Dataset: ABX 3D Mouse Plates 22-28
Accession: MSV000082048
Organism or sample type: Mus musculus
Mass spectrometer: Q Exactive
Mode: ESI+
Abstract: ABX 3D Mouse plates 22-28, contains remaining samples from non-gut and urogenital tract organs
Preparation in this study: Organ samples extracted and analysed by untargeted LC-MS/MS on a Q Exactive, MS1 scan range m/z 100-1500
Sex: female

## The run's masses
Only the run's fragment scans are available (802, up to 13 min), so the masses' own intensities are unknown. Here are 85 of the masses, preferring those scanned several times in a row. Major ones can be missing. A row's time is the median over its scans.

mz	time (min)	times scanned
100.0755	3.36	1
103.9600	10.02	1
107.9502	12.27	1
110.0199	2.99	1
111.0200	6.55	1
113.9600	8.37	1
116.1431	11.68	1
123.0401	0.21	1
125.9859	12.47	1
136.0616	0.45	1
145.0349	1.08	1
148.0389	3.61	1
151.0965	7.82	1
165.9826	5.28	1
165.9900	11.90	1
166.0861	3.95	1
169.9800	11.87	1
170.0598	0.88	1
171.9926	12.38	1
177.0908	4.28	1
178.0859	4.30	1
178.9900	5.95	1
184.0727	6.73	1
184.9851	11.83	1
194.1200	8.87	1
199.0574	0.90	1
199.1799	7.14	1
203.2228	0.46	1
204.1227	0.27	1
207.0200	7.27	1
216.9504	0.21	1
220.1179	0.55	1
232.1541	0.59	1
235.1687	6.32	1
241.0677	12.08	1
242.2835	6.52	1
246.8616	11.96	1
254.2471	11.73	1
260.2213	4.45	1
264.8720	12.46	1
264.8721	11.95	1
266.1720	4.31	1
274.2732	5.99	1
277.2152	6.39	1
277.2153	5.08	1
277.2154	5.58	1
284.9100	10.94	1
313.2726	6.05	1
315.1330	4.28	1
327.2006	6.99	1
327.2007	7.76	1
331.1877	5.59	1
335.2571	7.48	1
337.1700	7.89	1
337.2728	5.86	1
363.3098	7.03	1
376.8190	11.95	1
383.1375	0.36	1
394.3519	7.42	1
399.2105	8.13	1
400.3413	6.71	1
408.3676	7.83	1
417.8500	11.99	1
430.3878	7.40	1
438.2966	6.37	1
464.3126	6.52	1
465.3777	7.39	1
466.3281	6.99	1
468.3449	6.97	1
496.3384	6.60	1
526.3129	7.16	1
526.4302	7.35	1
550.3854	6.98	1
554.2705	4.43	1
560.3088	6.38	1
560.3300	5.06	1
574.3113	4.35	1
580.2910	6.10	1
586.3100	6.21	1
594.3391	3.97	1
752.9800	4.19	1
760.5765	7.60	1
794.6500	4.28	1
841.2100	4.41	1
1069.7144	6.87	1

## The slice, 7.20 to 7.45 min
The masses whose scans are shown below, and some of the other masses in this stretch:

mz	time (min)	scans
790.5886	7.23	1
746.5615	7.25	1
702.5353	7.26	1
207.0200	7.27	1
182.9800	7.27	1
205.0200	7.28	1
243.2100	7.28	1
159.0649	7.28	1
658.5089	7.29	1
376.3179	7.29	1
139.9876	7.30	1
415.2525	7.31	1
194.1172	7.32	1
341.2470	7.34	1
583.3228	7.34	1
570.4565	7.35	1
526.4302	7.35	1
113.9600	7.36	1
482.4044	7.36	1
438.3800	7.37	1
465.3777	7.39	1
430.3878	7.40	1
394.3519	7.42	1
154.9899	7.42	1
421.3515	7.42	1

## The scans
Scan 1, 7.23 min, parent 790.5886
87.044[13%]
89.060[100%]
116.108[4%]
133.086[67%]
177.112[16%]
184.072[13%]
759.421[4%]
Best ion formula, uncertain: C39H84NO14+. (p = 0.58).
Peak formulas, by exact mass:
87.044 C4H7O2+
89.060 C4H9O2+
133.086 C6H13O3+
177.112 C8H17O4+
Chance of each structure for C39H80O14 [M+NH4]+:
CCCCCCCCCCCCCOCCOCCOCCOCCOCCOCCOCCOCCOCCOCCOCCOCCOCCO, p=0.47
other, p=0.53

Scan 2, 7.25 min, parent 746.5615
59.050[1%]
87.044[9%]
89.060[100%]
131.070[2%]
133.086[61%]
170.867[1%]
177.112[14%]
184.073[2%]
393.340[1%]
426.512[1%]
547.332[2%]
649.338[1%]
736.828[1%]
Likely formula C37H76O13 ([M+NH4]+, ion C37H80NO13+). (p = 0.89).
Peak formulas, by exact mass:
87.044 C4H7O2+
89.060 C4H9O2+
133.086 C6H13O3+
177.112 C8H17O4+
Chance of each structure for C37H76O13 [M+NH4]+:
CCCCCCCCCCCCCOCCOCCOCCOCCOCCOCCOCCOCCOCCOCCOCCOCCO, p=0.46
CC(C)CCCCCCCCCCOCCOCCOCCOCCOCCOCCOCCOCCOCCOCCOCCOCCO, p=0.04
other, p=0.50

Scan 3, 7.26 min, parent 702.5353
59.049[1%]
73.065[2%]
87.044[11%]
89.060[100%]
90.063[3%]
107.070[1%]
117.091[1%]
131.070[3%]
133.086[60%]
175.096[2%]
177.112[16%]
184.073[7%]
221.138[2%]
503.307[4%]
Best ion formula, uncertain: C35H76NO12+. (p = 0.58).
Peak formulas, by exact mass:
87.044 C4H7O2+
89.060 C4H9O2+
133.086 C6H13O3+
177.112 C8H17O4+
Chance of each structure for C35H72O12 [M+NH4]+:
CCCCCCCCCCCCCOCCOCCOCCOCCOCCOCCOCCOCCOCCOCCOCCO, p=0.41
other, p=0.59

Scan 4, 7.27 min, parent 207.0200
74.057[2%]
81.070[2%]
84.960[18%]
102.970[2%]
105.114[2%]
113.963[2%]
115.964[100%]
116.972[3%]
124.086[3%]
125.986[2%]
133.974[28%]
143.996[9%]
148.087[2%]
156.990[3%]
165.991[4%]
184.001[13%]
Likely inorganic or metal-containing ion. (p = 0.80)

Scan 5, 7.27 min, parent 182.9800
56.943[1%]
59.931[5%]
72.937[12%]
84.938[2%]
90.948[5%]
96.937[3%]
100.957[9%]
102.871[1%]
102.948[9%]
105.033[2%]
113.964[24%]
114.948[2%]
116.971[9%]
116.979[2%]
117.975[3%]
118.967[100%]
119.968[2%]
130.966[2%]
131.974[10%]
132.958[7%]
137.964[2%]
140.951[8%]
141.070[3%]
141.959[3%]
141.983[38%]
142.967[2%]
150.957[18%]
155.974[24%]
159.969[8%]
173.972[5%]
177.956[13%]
Likely inorganic or metal-containing ion. (p = 0.80)

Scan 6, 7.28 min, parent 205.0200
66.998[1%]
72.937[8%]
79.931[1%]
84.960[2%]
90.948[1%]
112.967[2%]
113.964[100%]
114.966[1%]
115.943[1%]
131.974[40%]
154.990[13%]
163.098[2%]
Likely inorganic or metal-containing ion. (p = 0.80)

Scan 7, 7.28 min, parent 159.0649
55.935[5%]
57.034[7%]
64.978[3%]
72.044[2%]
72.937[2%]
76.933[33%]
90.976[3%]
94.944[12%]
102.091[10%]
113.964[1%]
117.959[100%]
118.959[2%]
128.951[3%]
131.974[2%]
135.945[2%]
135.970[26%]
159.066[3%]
Likely inorganic or metal-containing ion. A better scan would help confirm this. (p = 0.78)

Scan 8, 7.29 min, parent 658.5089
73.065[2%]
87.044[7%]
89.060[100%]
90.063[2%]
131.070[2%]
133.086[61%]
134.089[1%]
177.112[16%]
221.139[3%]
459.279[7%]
Likely formula C33H68O11 ([M+NH4]+, ion C33H72NO11+). (p = 0.78).
Peak formulas, by exact mass:
87.044 C4H7O2+
89.060 C4H9O2+
133.086 C6H13O3+
177.112 C8H17O4+
459.279 C20H43O11+
Chance of each structure for C33H68O11 [M+NH4]+:
C13-Alcohol-10-ethoxylate, CCCCCCCCCCCCCOCCOCCOCCOCCOCCOCCOCCOCCOCCOCCO, p=0.23
CCCCCCCCCCCC(C)OCCOCCOCCOCCOCCOCCOCCOCCOCCOCCO, p=0.20
CC(C)CCCCCCCCCCOCCOCCOCCOCCOCCOCCOCCOCCOCCOCCO, p=0.05
other, p=0.52

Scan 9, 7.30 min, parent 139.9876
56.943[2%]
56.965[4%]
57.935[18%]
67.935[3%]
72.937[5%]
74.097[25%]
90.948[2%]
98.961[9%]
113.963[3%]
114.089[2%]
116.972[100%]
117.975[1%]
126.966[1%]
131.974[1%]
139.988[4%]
Likely inorganic or metal-containing ion. A better scan would help confirm this. (p = 0.78)

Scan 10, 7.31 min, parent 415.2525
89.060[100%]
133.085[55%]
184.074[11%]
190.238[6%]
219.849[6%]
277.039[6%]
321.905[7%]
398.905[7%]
Likely Nonaethylene glycol, OCCOCCOCCOCCOCCOCCOCCOCCOCCO (C18H38O10, [M+H]+). (p = 0.79).
Peak formulas, by exact mass:
89.060 C4H9O2+
133.085 C6H13O3+
Chance of each structure for C18H38O10 [M+H]+:
Nonaethylene glycol, OCCOCCOCCOCCOCCOCCOCCOCCOCCO, p=0.79
OCCOCCOCCOCC(COCCO)COCCOCCOCCO, p=0.05
other, p=0.16

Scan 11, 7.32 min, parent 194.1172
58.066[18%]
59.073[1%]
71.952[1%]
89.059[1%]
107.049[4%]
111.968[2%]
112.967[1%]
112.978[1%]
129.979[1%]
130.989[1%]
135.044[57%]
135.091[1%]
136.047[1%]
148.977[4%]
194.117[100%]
Tentatively (4-carboxyphenyl)methyl-trimethylazanium, C[N+](C)(C)Cc1ccc(C(=O)O)cc1 (C11H16NO2, [M]+). (p = 0.58).
Peak formulas, by exact mass:
58.066 C3H8N+
107.049 C7H7O+ (loss of C4H9NO)
135.044 C8H7O2+ (loss of C3H9N)
194.117 C11H16NO2+ (precursor)
Chance of each structure for C11H16NO2 [M]+:
(4-carboxyphenyl)methyl-trimethylazanium, C[N+](C)(C)Cc1ccc(C(=O)O)cc1, p=0.58
(3-carboxyphenyl)methyl-trimethylazanium, C[N+](C)(C)Cc1cccc(C(=O)O)c1, p=0.06
other, p=0.36

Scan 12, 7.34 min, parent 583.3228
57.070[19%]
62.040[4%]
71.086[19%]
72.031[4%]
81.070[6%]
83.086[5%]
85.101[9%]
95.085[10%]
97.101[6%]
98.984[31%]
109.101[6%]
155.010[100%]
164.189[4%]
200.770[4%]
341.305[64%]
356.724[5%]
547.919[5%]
Likely the lipid LPI 18:0 (C27H53O12P, [M+H-H2O]+). (p = 0.82).
Peak formulas, by exact mass:
57.070 C4H9+
71.086 C5H11+
81.070 C6H9+
83.086 C6H11+
85.101 C6H13+
95.085 C7H11+
97.101 C7H13+
98.984 H4O4P+
109.101 C8H13+
155.010 C3H8O5P+
341.305 C21H41O3+

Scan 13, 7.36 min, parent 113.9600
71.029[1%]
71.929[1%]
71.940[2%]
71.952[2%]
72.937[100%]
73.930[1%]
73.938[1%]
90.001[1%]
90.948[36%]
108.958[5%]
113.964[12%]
Likely inorganic or metal-containing ion. (p = 0.80)

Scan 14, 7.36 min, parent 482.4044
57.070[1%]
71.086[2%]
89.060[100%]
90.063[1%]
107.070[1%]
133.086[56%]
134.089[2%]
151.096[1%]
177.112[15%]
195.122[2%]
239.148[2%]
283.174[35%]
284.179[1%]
Likely formula C25H52O7 ([M+NH4]+, ion C25H56NO7+). (p = 0.89). Class: Organooxygen compounds.
Peak formulas, by exact mass:
283.174 C12H27O7+
Chance of each structure for C25H52O7 [M+NH4]+:
CCCCCCCCCCCCCOCCOCCOCCOCCOCCOCCO, p=0.27
CCCCCCCCCCCC(C)OCCOCCOCCOCCOCCOCCO (in silico), p=0.08
other, p=0.65

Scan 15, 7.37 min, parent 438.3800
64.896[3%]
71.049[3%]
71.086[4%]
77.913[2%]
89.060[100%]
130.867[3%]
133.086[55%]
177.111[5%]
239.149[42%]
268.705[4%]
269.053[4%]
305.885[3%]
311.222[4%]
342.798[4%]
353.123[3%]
Likely formula C23H48O6 ([M+NH4]+, ion C23H52NO6+). (p = 0.88). Class: Organooxygen compounds.
Peak formulas, by exact mass:
239.149 C10H23O6+
Chance of each structure for C23H48O6 [M+NH4]+:
2-[2-[2-[2-(2-tridecoxyethoxy)ethoxy]ethoxy]ethoxy]ethanol, CCCCCCCCCCCCCOCCOCCOCCOCCOCCO, p=0.13
CCCCCCCCCCCC(C)OCCOCCOCCOCCOCCO (in silico), p=0.08
CCCCCCCC(CCCCC)OCCOCCOCCOCCOCCO, p=0.03
other, p=0.76

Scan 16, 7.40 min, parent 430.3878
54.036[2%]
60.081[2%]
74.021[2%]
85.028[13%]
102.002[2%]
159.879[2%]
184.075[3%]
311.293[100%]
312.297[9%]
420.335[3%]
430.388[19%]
Best ion formula, uncertain: C25H52NO4+. (p = 0.87).
Peak formulas, by exact mass:
85.028 C4H5O2+
311.293 C20H39O2+
430.388 C25H52NO4+ (precursor)
Chance of each structure for C25H52NO4 [M]+:
bis(2-hydroxyethyl)-methyl-(2-octadecanoyloxyethyl)azanium, CCCCCCCCCCCCCCCCCC(=O)OCC[N+](C)(CCO)CCO, p=0.45
other, p=0.55

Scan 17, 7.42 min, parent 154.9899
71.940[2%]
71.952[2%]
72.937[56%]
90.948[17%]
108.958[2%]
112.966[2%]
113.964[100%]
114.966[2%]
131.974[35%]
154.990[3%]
Likely inorganic or metal-containing ion. (p = 0.80)

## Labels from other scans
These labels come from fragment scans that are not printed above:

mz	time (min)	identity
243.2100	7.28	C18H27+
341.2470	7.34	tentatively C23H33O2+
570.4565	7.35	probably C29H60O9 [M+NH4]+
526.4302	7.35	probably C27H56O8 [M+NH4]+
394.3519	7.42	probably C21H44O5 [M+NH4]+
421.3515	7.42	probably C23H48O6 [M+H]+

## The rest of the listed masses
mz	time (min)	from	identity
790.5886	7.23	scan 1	tentatively C39H84NO14+
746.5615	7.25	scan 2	probably C37H76O13 [M+NH4]+
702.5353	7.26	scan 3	tentatively C35H76NO12+
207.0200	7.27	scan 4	probably an inorganic or metal-containing ion
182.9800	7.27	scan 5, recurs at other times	probably an inorganic or metal-containing ion (perhaps background, or a peak's tail)
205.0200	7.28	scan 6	probably an inorganic or metal-containing ion
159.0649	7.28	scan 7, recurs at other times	probably an inorganic or metal-containing ion (perhaps background, or a peak's tail)
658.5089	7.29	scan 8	probably C33H68O11 [M+NH4]+
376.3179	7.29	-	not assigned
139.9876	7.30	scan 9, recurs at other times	probably an inorganic or metal-containing ion (perhaps background, or a peak's tail)
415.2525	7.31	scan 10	likely Nonaethylene glycol, C18H38O10 [M+H]+, usually a lab contaminant
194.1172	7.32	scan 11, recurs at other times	tentatively (4-carboxyphenyl)methyl-trimethylazanium, C11H16NO2 [M]+, usually a lab contaminant (perhaps background, or a peak's tail)
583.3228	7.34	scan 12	likely LPI 18:0, C27H53O12P [M+H-H2O]+
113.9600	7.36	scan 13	probably an inorganic or metal-containing ion
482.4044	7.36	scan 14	probably C25H52O7 [M+NH4]+
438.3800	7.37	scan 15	probably C23H48O6 [M+NH4]+
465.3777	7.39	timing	probably [M+H]+ of the molecule that gives 482.4044 (C25H52O7)
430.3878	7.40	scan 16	tentatively C25H52NO4+
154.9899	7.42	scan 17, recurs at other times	probably an inorganic or metal-containing ion (perhaps background, or a peak's tail)

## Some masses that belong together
- At 7.36 min, 2 masses probably come from one molecule, C25H52O7: 482.4044 [M+NH4]+ and 465.3777 [M+H]+.